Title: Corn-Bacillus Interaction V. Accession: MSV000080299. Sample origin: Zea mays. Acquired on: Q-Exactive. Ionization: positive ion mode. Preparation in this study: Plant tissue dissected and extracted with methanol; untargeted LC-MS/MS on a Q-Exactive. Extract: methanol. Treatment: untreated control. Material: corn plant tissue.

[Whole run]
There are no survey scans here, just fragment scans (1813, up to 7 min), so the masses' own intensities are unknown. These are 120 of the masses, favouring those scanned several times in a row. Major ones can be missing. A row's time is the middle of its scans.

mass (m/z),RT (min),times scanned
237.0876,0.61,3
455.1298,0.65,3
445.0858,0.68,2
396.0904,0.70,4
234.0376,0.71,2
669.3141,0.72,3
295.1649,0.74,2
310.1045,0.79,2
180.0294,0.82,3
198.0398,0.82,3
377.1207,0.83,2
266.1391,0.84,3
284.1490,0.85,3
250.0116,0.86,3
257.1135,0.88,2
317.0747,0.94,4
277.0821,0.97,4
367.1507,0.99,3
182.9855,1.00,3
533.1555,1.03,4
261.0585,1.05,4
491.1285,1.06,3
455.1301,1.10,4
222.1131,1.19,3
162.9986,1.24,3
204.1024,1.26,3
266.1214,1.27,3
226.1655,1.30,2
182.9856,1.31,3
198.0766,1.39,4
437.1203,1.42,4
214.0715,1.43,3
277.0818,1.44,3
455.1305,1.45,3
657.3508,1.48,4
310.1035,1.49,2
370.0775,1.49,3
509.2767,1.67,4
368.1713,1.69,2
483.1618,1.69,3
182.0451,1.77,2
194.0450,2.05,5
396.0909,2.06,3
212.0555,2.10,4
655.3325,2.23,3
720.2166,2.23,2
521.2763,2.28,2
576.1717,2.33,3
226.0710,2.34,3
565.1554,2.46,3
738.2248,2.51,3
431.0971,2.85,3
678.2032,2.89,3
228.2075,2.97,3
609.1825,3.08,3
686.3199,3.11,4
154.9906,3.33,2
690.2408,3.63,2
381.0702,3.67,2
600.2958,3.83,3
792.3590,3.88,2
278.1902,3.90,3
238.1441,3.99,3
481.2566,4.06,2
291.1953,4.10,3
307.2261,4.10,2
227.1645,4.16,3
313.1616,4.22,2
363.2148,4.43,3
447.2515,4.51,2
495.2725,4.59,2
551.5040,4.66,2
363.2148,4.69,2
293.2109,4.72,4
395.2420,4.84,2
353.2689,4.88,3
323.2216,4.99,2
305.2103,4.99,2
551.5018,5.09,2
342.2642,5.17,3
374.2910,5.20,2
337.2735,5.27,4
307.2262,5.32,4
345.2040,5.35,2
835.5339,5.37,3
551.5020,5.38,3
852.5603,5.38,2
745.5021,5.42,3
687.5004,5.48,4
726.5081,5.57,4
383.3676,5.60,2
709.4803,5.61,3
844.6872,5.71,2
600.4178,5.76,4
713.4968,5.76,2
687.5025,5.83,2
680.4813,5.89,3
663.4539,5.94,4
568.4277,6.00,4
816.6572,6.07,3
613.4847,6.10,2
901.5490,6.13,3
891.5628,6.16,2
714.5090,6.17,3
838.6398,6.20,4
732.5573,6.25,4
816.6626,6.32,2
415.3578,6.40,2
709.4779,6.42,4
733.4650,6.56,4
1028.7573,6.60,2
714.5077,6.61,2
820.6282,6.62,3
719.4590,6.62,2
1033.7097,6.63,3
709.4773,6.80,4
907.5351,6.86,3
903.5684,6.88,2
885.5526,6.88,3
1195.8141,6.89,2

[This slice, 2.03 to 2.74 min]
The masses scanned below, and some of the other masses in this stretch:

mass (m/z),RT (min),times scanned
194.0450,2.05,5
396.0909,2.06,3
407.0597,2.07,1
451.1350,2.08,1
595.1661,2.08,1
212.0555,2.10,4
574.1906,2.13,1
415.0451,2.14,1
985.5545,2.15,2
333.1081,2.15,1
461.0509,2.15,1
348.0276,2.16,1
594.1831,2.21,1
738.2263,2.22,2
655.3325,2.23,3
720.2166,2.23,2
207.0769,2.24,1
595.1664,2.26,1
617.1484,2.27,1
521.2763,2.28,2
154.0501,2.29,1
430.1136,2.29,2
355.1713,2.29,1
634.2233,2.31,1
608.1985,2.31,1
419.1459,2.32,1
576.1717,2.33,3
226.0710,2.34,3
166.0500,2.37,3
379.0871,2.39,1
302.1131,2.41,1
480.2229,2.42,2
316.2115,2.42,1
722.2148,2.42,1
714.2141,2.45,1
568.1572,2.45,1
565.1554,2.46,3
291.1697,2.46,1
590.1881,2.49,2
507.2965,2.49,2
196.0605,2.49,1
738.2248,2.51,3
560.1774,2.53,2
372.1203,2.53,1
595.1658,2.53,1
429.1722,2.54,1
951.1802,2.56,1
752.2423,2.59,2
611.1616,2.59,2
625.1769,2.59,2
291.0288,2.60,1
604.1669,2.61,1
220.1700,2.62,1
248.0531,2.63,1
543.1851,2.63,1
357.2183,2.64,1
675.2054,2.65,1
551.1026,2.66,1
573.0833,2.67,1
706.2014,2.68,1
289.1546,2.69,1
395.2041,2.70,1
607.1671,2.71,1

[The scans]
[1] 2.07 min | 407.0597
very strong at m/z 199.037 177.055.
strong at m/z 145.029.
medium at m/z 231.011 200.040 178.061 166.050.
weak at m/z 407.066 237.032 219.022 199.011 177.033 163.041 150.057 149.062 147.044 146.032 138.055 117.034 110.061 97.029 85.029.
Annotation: C16H16NaO11+; most likely C16H16O11 as [M+Na]+. No structure assigned. Confidence 0.97.
Candidates for C16H16O11 [M+Na]+, with the chance of each: 2-Feruloylhydroxycitric acid, COc1cc(C=CC(=O)OC(C(=O)O)C(O)(CC(=O)O)C(=O)O)ccc1O 0.45; not listed 0.55
Annotated peaks: 85.029 = C4H5O2+; 117.034 = C8H5O+; 145.029 = C9H5O2+; 147.044 = C9H7O2+; 177.055 = C10H9O3+; 199.037 = C10H8NaO3+; 231.011 = C6H8NaO8+

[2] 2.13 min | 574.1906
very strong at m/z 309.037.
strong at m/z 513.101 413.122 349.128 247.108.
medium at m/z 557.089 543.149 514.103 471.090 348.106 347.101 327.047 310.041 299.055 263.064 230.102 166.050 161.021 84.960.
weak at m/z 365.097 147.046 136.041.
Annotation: Neutral losses: CH5N to 543.149. Formula: undetermined. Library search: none.

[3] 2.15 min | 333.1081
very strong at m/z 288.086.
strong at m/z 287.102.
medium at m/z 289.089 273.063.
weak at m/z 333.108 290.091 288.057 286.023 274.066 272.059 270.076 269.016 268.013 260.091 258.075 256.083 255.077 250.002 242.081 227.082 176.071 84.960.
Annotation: C16H17N2O6+; most likely C16H16N2O6 as [M+H]+. No structure assigned. Confidence 0.83.
Annotated peaks: 227.082 = C13H11N2O2+; 255.077 = C14H11N2O3+ (C2H6O3 lost); 260.091 = C14H14NO4+ (C2H3NO2 lost); 273.063 = C14H11NO5+•; 287.102 = C15H15N2O4+ (CH2O2 lost); 288.086 = C15H14NO5+ (CH3NO lost); 333.108 = C16H17N2O6+ precursor

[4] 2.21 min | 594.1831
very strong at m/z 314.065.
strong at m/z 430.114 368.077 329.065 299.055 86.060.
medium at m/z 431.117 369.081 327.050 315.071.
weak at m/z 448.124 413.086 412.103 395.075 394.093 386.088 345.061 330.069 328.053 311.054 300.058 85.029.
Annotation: C27H32NO14+; most likely C27H31NO14 as [M+H]+. No structure assigned. Confidence 0.96.
Annotated peaks: 85.029 = C4H5O2+; 86.060 = C4H8NO+; 299.055 = C16H11O6+; 311.054 = C17H11O6+; 314.065 = C16H12NO6+; 327.050 = C17H11O7+; 329.065 = C17H13O7+; 345.061 = C17H13O8+; 368.077 = C19H14NO7+; 386.088 = C19H16NO8+; 412.103 = C21H18NO8+; 413.086 = C21H17O9+; 430.114 = C21H20NO9+; 448.124 = C21H22NO10+

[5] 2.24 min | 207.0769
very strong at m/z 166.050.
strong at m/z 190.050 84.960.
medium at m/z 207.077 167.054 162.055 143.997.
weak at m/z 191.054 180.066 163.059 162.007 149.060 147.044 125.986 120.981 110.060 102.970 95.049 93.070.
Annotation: Ion formula C10H11N2O3+; adduct and structure open. Confidence 0.93.
Annotated peaks: 149.060 = C9H9O2+ (CH2N2O lost); 162.055 = C9H8NO2+ (CH3NO lost); 166.050 = C8H8NO3+ (C2H3N lost); 190.050 = C10H8NO3+ (NH3 lost); 207.077 = C10H11N2O3+ precursor

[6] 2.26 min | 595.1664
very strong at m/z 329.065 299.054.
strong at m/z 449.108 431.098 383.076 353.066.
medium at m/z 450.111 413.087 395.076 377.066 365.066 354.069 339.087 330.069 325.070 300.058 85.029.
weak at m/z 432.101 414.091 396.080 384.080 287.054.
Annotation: Ion formula C27H31O15+; adduct and structure open. Confidence 1.00. Likely class: Flavonoids.
Annotated peaks: 85.029 = C4H5O2+; 287.054 = C15H11O6+; 299.054 = C16H11O6+; 325.070 = C18H13O6+; 329.065 = C17H13O7+; 339.087 = C19H15O6+; 353.066 = C19H13O7+; 383.076 = C20H15O8+; 413.087 = C21H17O9+; 431.098 = C21H19O10+; 449.108 = C21H21O11+

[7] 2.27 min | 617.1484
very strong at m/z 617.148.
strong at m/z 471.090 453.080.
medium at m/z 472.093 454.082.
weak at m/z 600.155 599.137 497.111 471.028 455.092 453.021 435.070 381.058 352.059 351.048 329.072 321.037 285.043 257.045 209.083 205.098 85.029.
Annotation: Likely 2''-O-rhamnosylisoorietin, CC1OC(OC2C(c3c(O)cc4oc(-c5ccc(O)c(O)c5)cc(=O)c4c3O)OC(CO)C(O)C2O)C(O)C(O)C1O or a close isomer (C27H30O15, [M+Na]+). Confidence 0.88.
Annotated peaks: 85.029 = C4H5O2+; 257.045 = C14H9O5+; 285.043 = C6H14NaO11+; 321.037 = C16H10NaO6+; 329.072 = C10H17O12+; 351.048 = C17H12NaO7+; 381.058 = C18H14NaO8+; 435.070 = C21H16NaO9+; 453.080 = C21H18NaO10+; 471.090 = C21H20NaO11+; 497.111 = C25H21O11+; 599.137 = C27H28NaO14+ (H2O lost); 617.148 = C27H30NaO15+ precursor

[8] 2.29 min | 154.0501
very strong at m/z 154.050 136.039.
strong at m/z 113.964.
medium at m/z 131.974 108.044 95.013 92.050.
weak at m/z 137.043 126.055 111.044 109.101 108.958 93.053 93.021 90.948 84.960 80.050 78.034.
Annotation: C7H8NO3+; most likely C7H7NO3 as [M+H]+. No structure assigned. Confidence 0.97.
Annotated peaks: 92.050 = C6H6N+ (CH2O3 lost); 95.013 = C5H3O2+ (C2H5NO lost); 108.044 = C6H6NO+ (CH2O2 lost); 126.055 = C6H8NO2+ (CO lost); 136.039 = C7H6NO2+ (H2O lost); 154.050 = C7H8NO3+ precursor

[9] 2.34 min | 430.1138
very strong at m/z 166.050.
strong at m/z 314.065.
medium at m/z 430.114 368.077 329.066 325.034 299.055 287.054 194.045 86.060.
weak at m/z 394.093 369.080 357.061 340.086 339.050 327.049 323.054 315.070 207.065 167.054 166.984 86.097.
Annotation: C21H20NO9+; most likely C21H19NO9 as [M+H]+. No structure assigned. Confidence 0.94.
Annotated peaks: 86.060 = C4H8NO+; 86.097 = C5H12N+; 166.050 = C8H8NO3+; 194.045 = C9H8NO4+; 207.065 = C11H11O4+; 287.054 = C15H11O6+; 299.055 = C16H11O6+; 314.065 = C16H12NO6+; 323.054 = C18H11O6+; 325.034 = C17H9O7+; 327.049 = C17H11O7+; 329.066 = C17H13O7+; 339.050 = C18H11O7+ (C3H9NO2 lost); 357.061 = C18H13O8+ (C3H7NO lost); 368.077 = C19H14NO7+ (C2H6O2 lost); 394.093 = C21H16NO7+ (2 H2O lost); 430.114 = C21H20NO9+ precursor

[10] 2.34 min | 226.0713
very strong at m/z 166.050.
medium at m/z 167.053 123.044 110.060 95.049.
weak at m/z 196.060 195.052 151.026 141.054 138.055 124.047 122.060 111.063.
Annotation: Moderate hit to HDMBOA, COc1ccc2c(c1)OC(O)C(=O)N2OC; C10H11NO5 as [M+H]+. The formula is firmer than the structure. Class: Organoheterocyclic compounds > Benzoxazines.
Annotated peaks: 110.060 = C6H8NO+; 122.060 = C7H8NO+; 138.055 = C7H8NO2+ (C3H4O3 lost); 166.050 = C8H8NO3+ (C2H4O2 lost)

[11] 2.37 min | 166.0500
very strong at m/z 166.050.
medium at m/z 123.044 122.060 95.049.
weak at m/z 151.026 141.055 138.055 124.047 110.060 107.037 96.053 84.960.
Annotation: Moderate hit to Coixol, COc1ccc2[nH]c(=O)oc2c1; C8H7NO3 as [M+H]+. The formula is firmer than the structure. Compound class: Benzoxazoles.
Annotated peaks: 95.049 = C6H7O+ (C2HNO2 lost); 110.060 = C6H8NO+ (C2O2 lost); 122.060 = C7H8NO+ (CO2 lost); 123.044 = C7H7O2+ (HNCO lost); 138.055 = C7H8NO2+ (CO lost); 151.026 = C7H5NO3+•; 166.050 = C8H8NO3+ precursor

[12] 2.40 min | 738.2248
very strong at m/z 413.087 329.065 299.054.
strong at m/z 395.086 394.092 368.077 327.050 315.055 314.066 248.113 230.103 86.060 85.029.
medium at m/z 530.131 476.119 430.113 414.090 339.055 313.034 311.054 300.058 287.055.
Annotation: C33H40NO18+; most likely C33H39NO18 as [M+H]+. No structure assigned. Confidence 0.90. Likely class: Flavonoids.
Annotated peaks: 85.029 = C4H5O2+; 86.060 = C4H8NO+; 230.103 = C10H16NO5+; 248.113 = C10H18NO6+; 287.055 = C15H11O6+; 299.054 = C16H11O6+; 311.054 = C17H11O6+; 313.034 = C16H9O7+; 314.066 = C16H12NO6+; 315.055 = C9H15O12+; 327.050 = C17H11O7+; 329.065 = C17H13O7+; 339.055 = C11H15O12+; 368.077 = C19H14NO7+; 394.092 = C21H16NO7+; 413.087 = C21H17O9+; 430.113 = C21H20NO9+; 476.119 = C22H22NO11+; 530.131 = C25H24NO12+

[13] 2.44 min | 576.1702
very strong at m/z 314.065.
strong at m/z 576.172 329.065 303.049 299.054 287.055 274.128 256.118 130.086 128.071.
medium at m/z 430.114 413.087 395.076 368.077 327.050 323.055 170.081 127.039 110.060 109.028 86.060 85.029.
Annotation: Best ion formula, uncertain: C27H30NO13+. A better scan would help confirm this. Confidence 0.69.
Annotated peaks: 85.029 = C4H5O2+; 86.060 = C4H8NO+; 109.028 = C6H5O2+; 110.060 = C6H8NO+; 127.039 = C6H7O3+; 128.071 = C6H10NO2+; 130.086 = C6H12NO2+; 170.081 = C8H12NO3+; 256.118 = C12H18NO5+; 274.128 = C12H20NO6+; 287.055 = C15H11O6+; 299.054 = C16H11O6+; 303.049 = C15H11O7+; 314.065 = C16H12NO6+; 323.055 = C18H11O6+; 327.050 = C17H11O7+; 329.065 = C17H13O7+; 368.077 = C19H14NO7+; 395.076 = C21H15O8+; 413.087 = C21H17O9+; 430.114 = C21H20NO9+; 576.172 = C27H30NO13+ precursor

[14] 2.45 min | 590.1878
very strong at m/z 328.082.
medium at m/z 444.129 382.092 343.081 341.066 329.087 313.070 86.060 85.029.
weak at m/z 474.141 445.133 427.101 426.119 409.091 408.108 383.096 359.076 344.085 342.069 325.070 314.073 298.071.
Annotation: Best ion formula, uncertain: C28H32NO13+. Confidence 0.59.
Annotated peaks: 85.029 = C4H5O2+; 86.060 = C4H8NO+; 298.071 = C16H12NO5+; 313.070 = C17H13O6+; 328.082 = C17H14NO6+; 341.066 = C18H13O7+; 343.081 = C18H15O7+; 359.076 = C18H15O8+; 382.092 = C20H16NO7+; 444.129 = C22H22NO9+

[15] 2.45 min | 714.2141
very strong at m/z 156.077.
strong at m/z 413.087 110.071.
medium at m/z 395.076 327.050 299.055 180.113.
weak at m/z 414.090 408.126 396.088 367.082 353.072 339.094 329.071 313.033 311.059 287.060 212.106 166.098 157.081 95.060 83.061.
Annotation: Fragments with one fitting formula: 110.071 C5H8N3+, 95.060 C5H7N2+. Ranked ion formulas (unconfirmed): C33H36N3O15+, score 0.10. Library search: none.

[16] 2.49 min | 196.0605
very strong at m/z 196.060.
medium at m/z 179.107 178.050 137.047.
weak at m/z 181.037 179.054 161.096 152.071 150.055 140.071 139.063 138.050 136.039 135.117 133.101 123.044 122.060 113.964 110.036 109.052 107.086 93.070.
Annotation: C9H10NO4+; most likely C9H9NO4 as [M+H]+. No structure assigned. Confidence 0.97.
Candidates for C9H9NO4 [M+H]+, with the chance of each: 5,6-dimethoxy-1H-2,1-benzoxazol-3-one, COc1cc2[nH]oc(=O)c2cc1OC 0.08; 5,6-dimethoxy-3H-1,3-benzoxazol-2-one, COc1cc2[nH]c(=O)oc2cc1OC 0.06; 2-Hydroxy-6,7-dimethoxybenzoxazole, COc1ccc2[nH]c(=O)oc2c1OC 0.06; not listed 0.80
Annotated peaks: 93.070 = C7H9+; 122.060 = C7H8NO+ (C2H2O3 lost); 123.044 = C7H7O2+ (C2H3NO2 lost); 136.039 = C7H6NO2+ (C2H4O2 lost); 137.047 = C7H7NO2+•; 140.071 = C7H10NO2+ (C2O2 lost); 150.055 = C8H8NO2+ (CH2O2 lost); 152.071 = C8H10NO2+ (CO2 lost); 178.050 = C9H8NO3+ (H2O lost); 181.037 = C8H7NO4+•; 196.060 = C9H10NO4+ precursor

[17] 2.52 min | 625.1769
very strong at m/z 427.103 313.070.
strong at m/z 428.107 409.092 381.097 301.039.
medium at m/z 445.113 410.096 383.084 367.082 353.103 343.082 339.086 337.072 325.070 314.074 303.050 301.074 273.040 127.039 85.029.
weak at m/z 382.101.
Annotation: Ion formula C28H33O16+; adduct and structure open. Confidence 1.00. Likely class: Flavonoids.
Annotated peaks: 85.029 = C4H5O2+; 127.039 = C6H7O3+; 273.040 = C14H9O6+; 301.039 = C8H13O12+; 303.050 = C15H11O7+; 313.070 = C17H13O6+; 325.070 = C18H13O6+; 337.072 = C19H13O6+; 339.086 = C19H15O6+; 343.082 = C18H15O7+; 353.103 = C20H17O6+; 367.082 = C20H15O7+; 381.097 = C21H17O7+; 383.084 = C13H19O13+; 427.103 = C22H19O9+; 445.113 = C22H21O10+

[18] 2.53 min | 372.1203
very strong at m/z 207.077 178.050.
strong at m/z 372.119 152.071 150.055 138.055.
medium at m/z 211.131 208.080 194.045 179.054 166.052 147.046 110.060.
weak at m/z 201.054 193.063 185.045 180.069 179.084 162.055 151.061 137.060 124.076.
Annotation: Fragments with one fitting formula: 152.071 C8H10NO2+, 124.076 C7H10NO+, 110.060 C6H8NO+. Formula: undetermined. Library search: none.

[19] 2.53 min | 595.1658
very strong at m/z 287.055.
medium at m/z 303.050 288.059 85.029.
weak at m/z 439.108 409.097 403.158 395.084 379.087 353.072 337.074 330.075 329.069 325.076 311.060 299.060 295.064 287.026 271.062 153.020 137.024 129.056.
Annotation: Ion formula C27H31O15+; adduct and structure open. Confidence 1.00.
Annotated peaks: 85.029 = C4H5O2+; 137.024 = C7H5O3+; 287.026 = C7H11O12+; 287.055 = C15H11O6+; 299.060 = C9H15O11+; 303.050 = C15H11O7+; 325.076 = C11H17O11+; 353.072 = C12H17O12+; 379.087 = C14H19O12+; 409.097 = C15H21O13+

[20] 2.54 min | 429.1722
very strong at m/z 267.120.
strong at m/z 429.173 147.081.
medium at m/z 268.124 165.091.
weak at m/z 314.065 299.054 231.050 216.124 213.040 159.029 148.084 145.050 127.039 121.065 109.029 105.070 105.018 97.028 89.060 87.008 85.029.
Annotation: Neutral losses: C6H10O5 to 267.120. Fragments with one fitting formula: 105.018 C3H5O4+, 85.029 C4H5O2+. Formula: undetermined. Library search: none.

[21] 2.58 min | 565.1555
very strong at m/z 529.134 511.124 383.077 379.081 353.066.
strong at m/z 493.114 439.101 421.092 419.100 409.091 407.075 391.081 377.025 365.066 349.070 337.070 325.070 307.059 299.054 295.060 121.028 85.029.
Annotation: C26H29O14+; most likely C26H28O14 as [M+H]+. No structure assigned. Confidence 0.97. Likely class: Flavonoids.
Annotated peaks: 85.029 = C4H5O2+; 121.028 = C7H5O2+; 295.060 = C17H11O5+; 299.054 = C16H11O6+; 307.059 = C18H11O5+; 325.070 = C18H13O6+; 337.070 = C19H13O6+; 353.066 = C19H13O7+; 383.077 = C20H15O8+; 419.100 = C20H19O10+; 421.092 = C23H17O8+; 439.101 = C23H19O9+; 493.114 = C26H21O10+; 511.124 = C26H23O11+ (3 H2O lost); 529.134 = C26H25O12+ (2 H2O lost)

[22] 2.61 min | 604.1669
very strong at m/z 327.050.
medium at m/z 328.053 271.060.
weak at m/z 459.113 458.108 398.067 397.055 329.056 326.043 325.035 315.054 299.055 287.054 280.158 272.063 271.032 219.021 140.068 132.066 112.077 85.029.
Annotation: Best ion formula, uncertain: C28H30NO14+. Confidence 0.66.
Annotated peaks: 132.066 = C5H10NO3+; 271.060 = C15H11O5+; 299.055 = C16H11O6+; 325.035 = C17H9O7+; 327.050 = C17H11O7+; 397.055 = C20H13O9+; 458.108 = C22H20NO10+

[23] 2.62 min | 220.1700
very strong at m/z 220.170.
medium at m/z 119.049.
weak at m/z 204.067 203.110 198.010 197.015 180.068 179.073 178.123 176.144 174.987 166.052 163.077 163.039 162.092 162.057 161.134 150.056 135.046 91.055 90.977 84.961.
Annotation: C14H22NO+; most likely C14H21NO as [M+H]+. No structure assigned. Confidence 0.94. Likely class: Benzene and substituted derivatives.
Annotated peaks: 91.055 = C7H7+; 119.049 = C8H7O+; 162.092 = C10H12NO+ (C4H10 lost); 176.144 = C12H18N+ (C2H4O lost); 178.123 = C11H16NO+ (C3H6 lost); 220.170 = C14H22NO+ precursor

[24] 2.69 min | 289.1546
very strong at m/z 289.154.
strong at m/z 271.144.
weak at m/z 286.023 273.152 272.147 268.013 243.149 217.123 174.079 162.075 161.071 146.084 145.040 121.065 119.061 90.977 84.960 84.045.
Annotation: C16H21N2O3+; most likely C16H20N2O3 as [M+H]+. No structure assigned. Confidence 0.72.
Annotated peaks: 145.040 = C8H5N2O+; 161.071 = C9H9N2O+; 271.144 = C16H19N2O2+ (H2O lost); 289.154 = C16H21N2O3+ precursor

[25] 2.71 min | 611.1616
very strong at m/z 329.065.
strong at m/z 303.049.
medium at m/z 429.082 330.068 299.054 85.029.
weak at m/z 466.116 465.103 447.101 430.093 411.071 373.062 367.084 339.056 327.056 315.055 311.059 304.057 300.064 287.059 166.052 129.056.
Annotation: Ion formula C27H31O16+; adduct and structure open. Confidence 1.00. Likely class: Flavonoids.
Annotated peaks: 85.029 = C4H5O2+; 299.054 = C16H11O6+; 303.049 = C15H11O7+; 315.055 = C9H15O12+; 329.065 = C17H13O7+; 429.082 = C21H17O10+; 447.101 = C14H23O16+; 465.103 = C21H21O12+

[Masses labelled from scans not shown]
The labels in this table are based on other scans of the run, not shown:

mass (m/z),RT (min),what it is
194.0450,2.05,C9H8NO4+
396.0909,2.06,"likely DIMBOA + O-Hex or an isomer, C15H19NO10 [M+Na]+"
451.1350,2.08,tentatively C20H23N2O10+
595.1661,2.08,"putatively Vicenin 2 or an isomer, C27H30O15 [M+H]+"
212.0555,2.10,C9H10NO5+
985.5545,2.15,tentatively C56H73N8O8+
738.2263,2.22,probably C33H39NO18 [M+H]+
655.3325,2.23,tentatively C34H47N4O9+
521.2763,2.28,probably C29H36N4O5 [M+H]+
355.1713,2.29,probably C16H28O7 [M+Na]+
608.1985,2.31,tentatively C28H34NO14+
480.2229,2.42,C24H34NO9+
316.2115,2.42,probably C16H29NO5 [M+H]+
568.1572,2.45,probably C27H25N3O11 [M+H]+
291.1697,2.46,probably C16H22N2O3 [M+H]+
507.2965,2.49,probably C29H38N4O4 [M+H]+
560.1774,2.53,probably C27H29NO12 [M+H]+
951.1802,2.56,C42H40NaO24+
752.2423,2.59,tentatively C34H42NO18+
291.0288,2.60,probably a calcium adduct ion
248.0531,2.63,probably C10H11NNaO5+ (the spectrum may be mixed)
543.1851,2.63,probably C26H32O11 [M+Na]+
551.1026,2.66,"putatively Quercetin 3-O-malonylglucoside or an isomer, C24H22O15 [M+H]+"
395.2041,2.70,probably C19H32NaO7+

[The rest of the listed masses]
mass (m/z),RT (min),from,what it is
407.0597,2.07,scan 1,probably C16H16O11 [M+Na]+
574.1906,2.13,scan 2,unknown
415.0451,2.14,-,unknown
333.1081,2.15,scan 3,probably C16H16N2O6 [M+H]+
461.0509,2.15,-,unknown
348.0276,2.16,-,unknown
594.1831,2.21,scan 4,probably C27H31NO14 [M+H]+
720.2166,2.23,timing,probably [M+H-H2O]+ of the molecule that gives 738.2263 (C33H39NO18)
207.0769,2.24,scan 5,C10H11N2O3+
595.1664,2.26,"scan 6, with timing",probably [M+H]+ of the molecule that gives 617.1484 (likely 2''-O-rhamnosylisoorietin or an isomer)
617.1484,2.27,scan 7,"likely 2''-O-rhamnosylisoorietin or an isomer, C27H30O15 [M+Na]+"
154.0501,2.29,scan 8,probably C7H7NO3 [M+H]+
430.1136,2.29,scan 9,probably C21H19NO9 [M+H]+
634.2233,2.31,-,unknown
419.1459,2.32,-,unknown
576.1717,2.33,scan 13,tentatively C27H30NO13+
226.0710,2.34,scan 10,"tentatively HDMBOA or an isomer, C10H11NO5 [M+H]+"
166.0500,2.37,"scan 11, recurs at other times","tentatively Coixol or an isomer, C8H7NO3 [M+H]+ (perhaps background, or a peak's tail)"
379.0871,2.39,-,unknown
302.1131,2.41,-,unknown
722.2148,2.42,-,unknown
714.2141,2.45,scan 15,unknown
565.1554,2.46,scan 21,probably C26H28O14 [M+H]+
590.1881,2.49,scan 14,tentatively C28H32NO13+
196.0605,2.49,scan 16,probably C9H9NO4 [M+H]+
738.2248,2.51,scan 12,probably C33H39NO18 [M+H]+
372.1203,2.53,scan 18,unknown
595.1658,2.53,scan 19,C27H31O15+
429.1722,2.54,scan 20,unknown
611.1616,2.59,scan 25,C27H31O16+
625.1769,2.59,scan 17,C28H33O16+
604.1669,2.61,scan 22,tentatively C28H30NO14+
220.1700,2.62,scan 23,probably C14H21NO [M+H]+
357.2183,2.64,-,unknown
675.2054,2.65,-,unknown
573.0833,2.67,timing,probably [M+Na]+ of the molecule that gives 551.1026 (putatively Quercetin 3-O-malonylglucoside or an isomer)
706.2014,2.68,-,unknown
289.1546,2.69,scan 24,probably C16H20N2O3 [M+H]+
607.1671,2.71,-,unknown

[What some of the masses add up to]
- At 2.22 min, 2 masses probably come from one molecule, C33H39NO18: 738.2263 [M+H]+ and 720.2166 [M+H-H2O]+.
- At 2.27 min, 2 masses probably come from one molecule, likely 2''-O-rhamnosylisoorietin or an isomer (C27H30O15): 617.1484 [M+Na]+ and 595.1664 [M+H]+.
- At 2.66 min, 2 masses probably come from one molecule, putatively Quercetin 3-O-malonylglucoside or an isomer (C24H22O15): 551.1026 [M+H]+ and 573.0833 [M+Na]+.